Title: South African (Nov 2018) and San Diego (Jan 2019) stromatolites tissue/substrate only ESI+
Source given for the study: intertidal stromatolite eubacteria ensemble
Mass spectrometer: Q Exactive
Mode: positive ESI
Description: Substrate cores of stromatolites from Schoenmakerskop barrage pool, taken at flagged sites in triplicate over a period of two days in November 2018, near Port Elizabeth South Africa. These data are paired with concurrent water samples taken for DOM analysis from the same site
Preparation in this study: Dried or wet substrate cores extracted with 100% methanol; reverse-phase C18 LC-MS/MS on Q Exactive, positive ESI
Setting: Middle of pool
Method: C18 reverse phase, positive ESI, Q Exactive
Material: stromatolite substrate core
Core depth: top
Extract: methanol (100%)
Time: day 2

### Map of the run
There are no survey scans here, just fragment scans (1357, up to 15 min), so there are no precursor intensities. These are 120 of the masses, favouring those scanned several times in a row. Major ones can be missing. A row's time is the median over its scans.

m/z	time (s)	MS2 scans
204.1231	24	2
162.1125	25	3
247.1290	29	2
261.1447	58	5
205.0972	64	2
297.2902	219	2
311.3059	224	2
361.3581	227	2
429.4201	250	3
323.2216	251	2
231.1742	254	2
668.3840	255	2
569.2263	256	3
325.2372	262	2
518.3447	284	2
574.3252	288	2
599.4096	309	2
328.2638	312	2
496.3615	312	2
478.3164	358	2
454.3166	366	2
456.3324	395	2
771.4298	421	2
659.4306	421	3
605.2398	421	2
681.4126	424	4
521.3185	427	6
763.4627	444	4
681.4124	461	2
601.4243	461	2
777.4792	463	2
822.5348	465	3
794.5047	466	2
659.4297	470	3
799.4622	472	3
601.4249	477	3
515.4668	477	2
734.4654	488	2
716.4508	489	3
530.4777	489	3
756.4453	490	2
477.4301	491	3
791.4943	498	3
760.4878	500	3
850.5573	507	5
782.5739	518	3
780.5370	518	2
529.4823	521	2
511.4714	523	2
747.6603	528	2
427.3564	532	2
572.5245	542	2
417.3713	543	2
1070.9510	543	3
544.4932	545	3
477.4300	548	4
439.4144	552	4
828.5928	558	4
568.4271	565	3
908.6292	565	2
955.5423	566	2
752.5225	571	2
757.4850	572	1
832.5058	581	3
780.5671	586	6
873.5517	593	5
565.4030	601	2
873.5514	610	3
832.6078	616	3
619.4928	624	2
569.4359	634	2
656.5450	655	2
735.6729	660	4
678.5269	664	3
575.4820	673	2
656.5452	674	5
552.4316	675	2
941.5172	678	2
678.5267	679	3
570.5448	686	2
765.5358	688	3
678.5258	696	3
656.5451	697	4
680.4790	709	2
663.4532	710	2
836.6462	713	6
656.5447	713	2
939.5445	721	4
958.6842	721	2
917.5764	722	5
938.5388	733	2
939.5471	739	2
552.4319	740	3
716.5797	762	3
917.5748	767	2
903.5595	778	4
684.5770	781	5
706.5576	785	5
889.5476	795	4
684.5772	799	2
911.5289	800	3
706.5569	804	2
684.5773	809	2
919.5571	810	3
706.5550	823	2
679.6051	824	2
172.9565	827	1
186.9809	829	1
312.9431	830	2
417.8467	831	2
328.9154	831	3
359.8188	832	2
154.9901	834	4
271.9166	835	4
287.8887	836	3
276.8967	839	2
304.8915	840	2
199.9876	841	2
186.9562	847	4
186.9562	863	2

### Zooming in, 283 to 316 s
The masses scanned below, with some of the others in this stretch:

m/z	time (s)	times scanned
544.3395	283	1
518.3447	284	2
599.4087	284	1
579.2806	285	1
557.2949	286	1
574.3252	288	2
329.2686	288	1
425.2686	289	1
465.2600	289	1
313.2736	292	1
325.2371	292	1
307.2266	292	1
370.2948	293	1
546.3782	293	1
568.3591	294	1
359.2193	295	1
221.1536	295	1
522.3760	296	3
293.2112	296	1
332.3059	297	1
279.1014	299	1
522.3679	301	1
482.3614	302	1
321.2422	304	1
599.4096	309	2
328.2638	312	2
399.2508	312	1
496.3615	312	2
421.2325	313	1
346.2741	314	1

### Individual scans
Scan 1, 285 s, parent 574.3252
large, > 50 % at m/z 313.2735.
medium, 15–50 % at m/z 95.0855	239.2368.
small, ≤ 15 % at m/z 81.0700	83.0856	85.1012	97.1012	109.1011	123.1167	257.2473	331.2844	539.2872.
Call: A weak lead: SQMG 16:0, C25H48O11S, [M+NH4]+.
Annotated peaks:
  539.2872: C25H47O10S+ (H2O + NH3 lost)
  331.2844: C19H39O4+
  313.2735: C19H37O3+
  257.2473: C16H33O2+
  239.2368: C16H31O+
  123.1167: C9H15+
  109.1011: C8H13+
  97.1012: C7H13+
  95.0855: C7H11+
  85.1012: C6H13+
  83.0856: C6H11+
  81.0700: C6H9+

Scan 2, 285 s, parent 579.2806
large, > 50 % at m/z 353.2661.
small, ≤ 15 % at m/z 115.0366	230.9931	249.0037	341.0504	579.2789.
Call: Comes out with scan 1, and together they fit one molecule, C25H48O11S, as [M+NH4]+ there and [M+Na]+ here. Probably SQMG 16:0, C25H48O11S, as [M+Na]+.
Annotated peaks:
  579.2789: precursor
  353.2661: C19H38NaO4+
  341.0504: C9H18NaO10S+
  115.0366: C3H8NaO3+

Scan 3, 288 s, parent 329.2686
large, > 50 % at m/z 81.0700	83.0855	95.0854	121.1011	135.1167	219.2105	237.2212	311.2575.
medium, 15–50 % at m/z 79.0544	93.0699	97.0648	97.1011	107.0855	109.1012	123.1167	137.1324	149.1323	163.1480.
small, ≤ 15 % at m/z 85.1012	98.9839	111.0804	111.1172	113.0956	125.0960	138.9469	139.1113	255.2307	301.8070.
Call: Composition C19H37O4+; not identified further. Likely class: Glycerolipids.
Annotated peaks:
  311.2575: C19H35O3+ (H2O lost)
  255.2307: C16H31O2+ (C3H6O2 lost)
  237.2212: C16H29O+ (C3H8O3 lost)
  219.2105: C16H27+
  163.1480: C12H19+
  149.1323: C11H17+
  139.1113: C9H15O+
  137.1324: C10H17+
  135.1167: C10H15+
  125.0960: C8H13O+
  123.1167: C9H15+
  121.1011: C9H13+
  113.0956: C7H13O+
  111.1172: C8H15+
  111.0804: C7H11O+
  109.1012: C8H13+
  107.0855: C8H11+
  97.1011: C7H13+
  97.0648: C6H9O+
  95.0854: C7H11+
  93.0699: C7H9+
  85.1012: C6H13+
  83.0855: C6H11+
  81.0700: C6H9+
  79.0544: C6H7+

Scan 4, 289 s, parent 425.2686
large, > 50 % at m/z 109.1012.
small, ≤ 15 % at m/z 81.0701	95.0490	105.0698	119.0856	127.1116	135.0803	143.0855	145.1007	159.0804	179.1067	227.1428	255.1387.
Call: Tentatively Apo-10a(2)-fucoxanthinal, CC(C=CC=O)=CC=CC=C(C)C=CC=C(C)C(=O)CC12OC1(C)CC(O)CC2(C)C or a related isomer (C27H36O4, [M+H]+). Likely class: Prenol lipids.
Chance of each structure for C27H36O4 [M+H]+:
  Apo-10a(2)-fucoxanthinal, CC(C=CC=O)=CC=CC=C(C)C=CC=C(C)C(=O)CC12OC1(C)CC(O)CC2(C)C, p=40%
  CC(C=CC=O)=CC=CC=C(C)C=CC=C(C)C(=O)CC(=O)C1(C)CC(O)CC1(C)C (in silico), p=5%
  none of these, p=55%
Annotated peaks:
  255.1387: C17H19O2+
  227.1428: C16H19O+
  179.1067: C11H15O2+
  159.0804: C11H11O+
  145.1007: C11H13+
  143.0855: C11H11+
  135.0803: C9H11O+
  127.1116: C8H15O+
  119.0856: C9H11+
  109.1012: C8H13+
  105.0698: C8H9+
  95.0490: C6H7O+
  81.0701: C6H9+

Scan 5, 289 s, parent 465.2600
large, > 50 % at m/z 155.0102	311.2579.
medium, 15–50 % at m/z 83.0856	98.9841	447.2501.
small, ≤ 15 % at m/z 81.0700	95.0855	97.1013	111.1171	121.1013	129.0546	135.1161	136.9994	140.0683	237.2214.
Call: A weak lead: LPG 16:1, C22H43O9P, [M+H-H2O]+.
Annotated peaks:
  447.2501: C22H40O7P+ (H2O lost)
  311.2579: C19H35O3+
  237.2214: C16H29O+
  155.0102: C3H8O5P+
  136.9994: C3H6O4P+
  135.1161: C10H15+
  129.0546: C6H9O3+
  121.1013: C9H13+
  111.1171: C8H15+
  98.9841: H4O4P+
  97.1013: C7H13+
  95.0855: C7H11+
  83.0856: C6H11+
  81.0700: C6H9+

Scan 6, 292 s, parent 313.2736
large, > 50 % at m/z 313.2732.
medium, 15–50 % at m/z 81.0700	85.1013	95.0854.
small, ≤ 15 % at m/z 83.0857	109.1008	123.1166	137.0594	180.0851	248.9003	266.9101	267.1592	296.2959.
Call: A weak lead: MG 16:0, C19H38O4, [M+H-H2O]+.
Annotated peaks:
  313.2732: precursor
  123.1166: C9H15+
  109.1008: C8H13+
  95.0854: C7H11+
  85.1013: C6H13+
  83.0857: C6H11+
  81.0700: C6H9+

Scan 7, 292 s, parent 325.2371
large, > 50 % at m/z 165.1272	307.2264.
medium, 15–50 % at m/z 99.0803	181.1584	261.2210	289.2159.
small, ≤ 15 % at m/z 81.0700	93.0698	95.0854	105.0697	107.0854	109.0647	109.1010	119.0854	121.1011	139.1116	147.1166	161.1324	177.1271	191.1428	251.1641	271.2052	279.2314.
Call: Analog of FA 18:2;O; mass difference +27.9949, +CO. Likely C19H32O4, observed as [M+H]+. The scaffold is a hypothesis.
Annotated peaks:
  307.2264: C19H31O3+ (H2O lost)
  289.2159: C19H29O2+ (2 H2O lost)
  279.2314: C18H31O2+ (CH2O2 lost)
  271.2052: C19H27O+ (3 H2O lost)
  261.2210: C18H29O+ (CH2O2 + H2O lost)
  251.1641: C15H23O3+ (C4H10O lost)
  191.1428: C13H19O+
  181.1584: C12H21O+
  177.1271: C12H17O+
  165.1272: C11H17O+
  161.1324: C12H17+
  147.1166: C11H15+
  139.1116: C9H15O+
  121.1011: C9H13+
  119.0854: C9H11+
  109.1010: C8H13+
  109.0647: C7H9O+
  107.0854: C8H11+
  105.0697: C8H9+
  99.0803: C6H11O+
  95.0854: C7H11+
  93.0698: C7H9+
  81.0700: C6H9+

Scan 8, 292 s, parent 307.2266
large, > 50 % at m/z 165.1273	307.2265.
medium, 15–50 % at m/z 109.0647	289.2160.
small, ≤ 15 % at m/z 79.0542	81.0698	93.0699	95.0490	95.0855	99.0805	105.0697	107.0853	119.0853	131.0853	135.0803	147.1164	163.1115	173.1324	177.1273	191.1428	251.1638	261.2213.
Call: Elutes with scan 7, and the two masses fit one molecule, C19H32O4, as [M+H]+ there and [M+H-H2O]+ here. So this ion is probably C19H31O3+.
Annotated peaks:
  307.2265: precursor
  289.2160: C19H29O2+ (H2O lost)
  261.2213: C18H29O+ (CH2O2 lost)
  251.1638: C15H23O3+ (C4H8 lost)
  191.1428: C13H19O+
  177.1273: C12H17O+
  173.1324: C13H17+
  165.1273: C11H17O+
  163.1115: C11H15O+
  147.1164: C11H15+
  135.0803: C9H11O+
  131.0853: C10H11+
  119.0853: C9H11+
  109.0647: C7H9O+
  107.0853: C8H11+
  105.0697: C8H9+
  99.0805: C6H11O+
  95.0855: C7H11+
  95.0490: C6H7O+
  93.0699: C7H9+
  81.0698: C6H9+
  79.0542: C6H7+

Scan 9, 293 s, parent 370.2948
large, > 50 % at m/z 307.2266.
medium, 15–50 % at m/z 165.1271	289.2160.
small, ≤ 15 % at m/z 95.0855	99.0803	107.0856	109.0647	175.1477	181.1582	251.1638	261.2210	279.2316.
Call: Composition C21H40NO4+; not identified further.
Annotated peaks:
  307.2266: C19H31O3+
  289.2160: C19H29O2+
  279.2316: C18H31O2+ (C3H9NO2 lost)
  261.2210: C18H29O+
  181.1582: C12H21O+
  175.1477: C13H19+
  165.1271: C11H17O+
  109.0647: C7H9O+
  107.0856: C8H11+
  99.0803: C6H11O+
  95.0855: C7H11+

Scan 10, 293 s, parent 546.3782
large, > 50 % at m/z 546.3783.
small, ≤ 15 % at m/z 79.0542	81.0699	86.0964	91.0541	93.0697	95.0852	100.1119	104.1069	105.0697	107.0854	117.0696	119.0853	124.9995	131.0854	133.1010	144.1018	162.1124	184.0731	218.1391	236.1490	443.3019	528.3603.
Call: lyso-DGTS or lyso-DGTA betaine lipid; LDGTS 22:6; C32H51NO6; [M+H]+. Double-bond position and branching are not determined.
Annotated peaks:
  546.3783: precursor
  236.1490: C10H22NO5+
  218.1391: C10H20NO4+
  162.1124: C7H16NO3+
  144.1018: C7H14NO2+
  133.1010: C10H13+
  131.0854: C10H11+
  119.0853: C9H11+
  117.0696: C9H9+
  107.0854: C8H11+
  105.0697: C8H9+
  100.1119: C6H14N+
  95.0852: C7H11+
  93.0697: C7H9+
  91.0541: C7H7+
  81.0699: C6H9+
  79.0542: C6H7+

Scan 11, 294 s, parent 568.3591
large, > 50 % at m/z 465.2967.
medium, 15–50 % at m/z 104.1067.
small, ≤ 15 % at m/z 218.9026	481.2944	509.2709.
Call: Appears at about the same time as scan 10, and the two masses fit one molecule, C32H51NO6, as [M+H]+ there and [M+Na]+ here. Probably LDGTS 22:6, C32H51NO6, as [M+Na]+. This ion alone may not settle the call.
Annotated peaks:
  465.2967: C28H42NaO4+
  104.1067: C5H14NO+

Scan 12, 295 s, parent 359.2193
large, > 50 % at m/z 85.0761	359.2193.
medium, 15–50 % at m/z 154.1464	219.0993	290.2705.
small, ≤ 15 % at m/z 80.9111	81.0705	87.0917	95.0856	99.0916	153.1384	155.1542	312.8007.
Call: Ion formula probably C20H32NaO4+. This ion alone may not settle the call. Much of the strong signal is not assigned to this ion.

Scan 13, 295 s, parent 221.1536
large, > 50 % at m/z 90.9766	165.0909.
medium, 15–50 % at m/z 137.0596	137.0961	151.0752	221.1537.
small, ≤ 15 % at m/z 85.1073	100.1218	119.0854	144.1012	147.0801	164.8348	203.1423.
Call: Composition C14H21O2+; not identified further.
Annotated peaks:
  221.1537: precursor
  203.1423: C14H19O+ (H2O lost)
  165.0909: C10H13O2+ (C4H8 lost)
  151.0752: C9H11O2+ (C5H10 lost)
  147.0801: C10H11O+ (C4H10O lost)
  137.0961: C9H13O+ (C5H8O lost)
  137.0596: C8H9O2+ (C6H12 lost)
  119.0854: C9H11+

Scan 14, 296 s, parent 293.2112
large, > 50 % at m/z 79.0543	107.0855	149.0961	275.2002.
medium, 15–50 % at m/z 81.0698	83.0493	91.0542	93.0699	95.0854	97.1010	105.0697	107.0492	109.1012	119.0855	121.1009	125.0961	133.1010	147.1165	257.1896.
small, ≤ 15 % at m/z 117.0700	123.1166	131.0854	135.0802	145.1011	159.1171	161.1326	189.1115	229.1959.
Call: A weak lead: FA 18:4;O, C18H28O3, [M+H]+.
Annotated peaks:
  275.2002: C18H27O2+ (H2O lost)
  257.1896: C18H25O+ (2 H2O lost)
  229.1959: C17H25+ (CH2O2 + H2O lost)
  161.1326: C12H17+
  159.1171: C12H15+
  149.0961: C10H13O+
  147.1165: C11H15+
  145.1011: C11H13+
  135.0802: C9H11O+
  133.1010: C10H13+
  131.0854: C10H11+
  125.0961: C8H13O+
  123.1166: C9H15+
  121.1009: C9H13+
  119.0855: C9H11+
  117.0700: C9H9+
  109.1012: C8H13+
  107.0855: C8H11+
  107.0492: C7H7O+
  105.0697: C8H9+
  97.1010: C7H13+
  95.0854: C7H11+
  93.0699: C7H9+
  91.0542: C7H7+
  83.0493: C5H7O+
  81.0698: C6H9+
  79.0543: C6H7+

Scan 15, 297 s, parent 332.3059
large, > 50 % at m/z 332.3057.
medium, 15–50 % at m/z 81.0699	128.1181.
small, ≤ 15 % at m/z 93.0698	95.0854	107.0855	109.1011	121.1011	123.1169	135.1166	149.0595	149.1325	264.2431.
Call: Ion formula probably C21H38N3+.
Chance of each structure for C21H37N3 [M+H]+:
  1,2-bis[(2E)-3,7-dimethylocta-2,6-dienyl]guanidine, CC(C)=CCCC(C)=CCNC(=N)NCC=C(C)CCC=C(C)C, p=29%
  1,1-bis[(2E)-3,7-dimethylocta-2,6-dienyl]guanidine, CC(C)=CCCC(C)=CCN(CC=C(C)CCC=C(C)C)C(=N)N, p=18%
  none of these, p=53%
Annotated peaks:
  332.3057: precursor
  264.2431: C16H30N3+ (C5H8 lost)
  149.1325: C11H17+
  135.1166: C10H15+
  128.1181: C6H14N3+
  123.1169: C9H15+
  121.1011: C9H13+
  109.1011: C8H13+
  107.0855: C8H11+
  95.0854: C7H11+
  93.0698: C7H9+
  81.0699: C6H9+

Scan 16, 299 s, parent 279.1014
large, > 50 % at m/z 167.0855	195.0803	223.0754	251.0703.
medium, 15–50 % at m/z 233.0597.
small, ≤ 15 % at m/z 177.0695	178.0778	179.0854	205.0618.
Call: Composition C18H15O3+; not identified further.
Annotated peaks:
  251.0703: C16H11O3+ (C2H4 lost)
  233.0597: C16H9O2+ (C2H6O lost)
  223.0754: C15H11O2+ (C3H4O lost)
  195.0803: C14H11O+ (C4H4O2 lost)
  179.0854: C14H11+
  177.0695: C14H9+
  167.0855: C13H11+

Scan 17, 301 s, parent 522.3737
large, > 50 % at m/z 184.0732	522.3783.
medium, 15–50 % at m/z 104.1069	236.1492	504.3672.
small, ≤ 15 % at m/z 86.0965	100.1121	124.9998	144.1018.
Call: Small ions: 144.1018 C7H14NO2+, 104.1069 C5H14NO+, 86.0965 C5H12N+. No formula scored well. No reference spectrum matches.

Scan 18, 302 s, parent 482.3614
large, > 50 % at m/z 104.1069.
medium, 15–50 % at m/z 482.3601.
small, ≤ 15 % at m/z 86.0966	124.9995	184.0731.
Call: Probably LPC O-16:0, C24H52NO6P, as [M+H]+.
Annotated peaks:
  482.3601: precursor
  184.0731: C5H15NO4P+
  124.9995: C2H6O4P+
  104.1069: C5H14NO+
  86.0966: C5H12N+

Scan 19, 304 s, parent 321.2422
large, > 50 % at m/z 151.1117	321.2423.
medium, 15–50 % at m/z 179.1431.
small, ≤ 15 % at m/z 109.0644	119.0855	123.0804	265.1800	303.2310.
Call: Composition C20H33O3+; not identified further.
Annotated peaks:
  321.2423: precursor
  303.2310: C20H31O2+ (H2O lost)
  265.1800: C16H25O3+ (C4H8 lost)
  179.1431: C12H19O+
  151.1117: C10H15O+
  123.0804: C8H11O+
  119.0855: C9H11+
  109.0644: C7H9O+

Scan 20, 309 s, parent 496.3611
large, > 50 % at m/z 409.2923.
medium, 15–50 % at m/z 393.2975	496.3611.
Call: Ion formula probably C26H51NNaO6+. A better scan would help confirm this.
Annotated peaks:
  496.3611: precursor
  409.2923: C22H42NaO5+ (C4H9NO lost)
  393.2975: C22H42NaO4+

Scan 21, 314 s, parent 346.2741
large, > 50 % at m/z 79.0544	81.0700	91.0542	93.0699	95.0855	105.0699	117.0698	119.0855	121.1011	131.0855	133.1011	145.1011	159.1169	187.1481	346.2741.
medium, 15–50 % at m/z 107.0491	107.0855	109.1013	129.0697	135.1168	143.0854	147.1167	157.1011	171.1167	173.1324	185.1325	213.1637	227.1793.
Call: A weak lead: NAE 20:5, C22H35NO2, [M+H]+.
Annotated peaks:
  346.2741: precursor
  227.1793: C17H23+
  213.1637: C16H21+
  187.1481: C14H19+
  185.1325: C14H17+
  173.1324: C13H17+
  171.1167: C13H15+
  159.1169: C12H15+
  157.1011: C12H13+
  147.1167: C11H15+
  145.1011: C11H13+
  143.0854: C11H11+
  135.1168: C10H15+
  133.1011: C10H13+
  131.0855: C10H11+
  129.0697: C10H9+
  121.1011: C9H13+
  119.0855: C9H11+
  117.0698: C9H9+
  109.1013: C8H13+
  107.0855: C8H11+
  107.0491: C7H7O+
  105.0699: C8H9+
  95.0855: C7H11+
  93.0699: C7H9+
  91.0542: C7H7+
  81.0700: C6H9+
  79.0544: C6H7+

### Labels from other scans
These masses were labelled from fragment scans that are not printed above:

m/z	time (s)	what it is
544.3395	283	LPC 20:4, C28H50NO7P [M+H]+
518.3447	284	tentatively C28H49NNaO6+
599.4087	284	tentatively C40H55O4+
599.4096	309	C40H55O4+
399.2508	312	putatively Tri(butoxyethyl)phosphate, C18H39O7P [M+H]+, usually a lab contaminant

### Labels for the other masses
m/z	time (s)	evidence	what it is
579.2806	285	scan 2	likely SQMG 16:0, C25H48O11S [M+Na]+
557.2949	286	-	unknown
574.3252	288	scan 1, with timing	probably [M+NH4]+ of the molecule that gives 579.2806 (likely SQMG 16:0)
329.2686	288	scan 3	C19H37O4+
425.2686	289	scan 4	tentatively Apo-10a(2)-fucoxanthinal or an isomer, C27H36O4 [M+H]+
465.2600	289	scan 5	tentatively LPG 16:1, C22H43O9P [M+H-H2O]+
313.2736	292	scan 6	tentatively MG 16:0, C19H38O4 [M+H-H2O]+
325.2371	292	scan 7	probably C19H32O4 [M+H]+
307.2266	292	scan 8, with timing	probably [M+H-H2O]+ of the molecule that gives 325.2371 (C19H32O4)
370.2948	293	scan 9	C21H40NO4+
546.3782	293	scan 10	LDGTS 22:6, C32H51NO6 [M+H]+
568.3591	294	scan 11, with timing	probably [M+Na]+ of the molecule that gives 546.3782 (LDGTS 22:6)
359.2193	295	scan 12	tentatively C20H32NaO4+ (the spectrum may be mixed)
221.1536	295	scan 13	C14H21O2+
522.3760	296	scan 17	unknown
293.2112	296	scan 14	tentatively FA 18:4;O, C18H28O3 [M+H]+
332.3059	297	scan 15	tentatively C21H38N3+
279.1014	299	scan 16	C18H15O3+
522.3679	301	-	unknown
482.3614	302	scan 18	likely LPC O-16:0, C24H52NO6P [M+H]+
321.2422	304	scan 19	C20H33O3+
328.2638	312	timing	probably [M+H-H2O]+ of the molecule that gives 346.2741 (tentatively NAE 20:5)
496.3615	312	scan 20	tentatively C26H51NNaO6+
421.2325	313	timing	probably [M+Na]+ of the molecule that gives 399.2508 (putatively Tri(butoxyethyl)phosphate), usually a lab contaminant
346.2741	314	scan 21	tentatively NAE 20:5, C22H35NO2 [M+H]+

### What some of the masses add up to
- At 285 s, 2 masses probably come from one molecule, likely SQMG 16:0 (C25H48O11S): 579.2806 [M+Na]+ and 574.3252 [M+NH4]+.
- At 292 s, 2 masses probably come from one molecule, C19H32O4: 325.2371 [M+H]+ and 307.2266 [M+H-H2O]+.
- At 293 s, 2 masses probably come from one molecule, LDGTS 22:6 (C32H51NO6): 546.3782 [M+H]+ and 568.3591 [M+Na]+.
- At 312 s, 2 masses probably come from one molecule, putatively Tri(butoxyethyl)phosphate (C18H39O7P), usually a lab contaminant: 399.2508 [M+H]+ and 421.2325 [M+Na]+.
- At 314 s, 2 masses probably come from one molecule, tentatively NAE 20:5 (C22H35NO2): 346.2741 [M+H]+ and 328.2638 [M+H-H2O]+.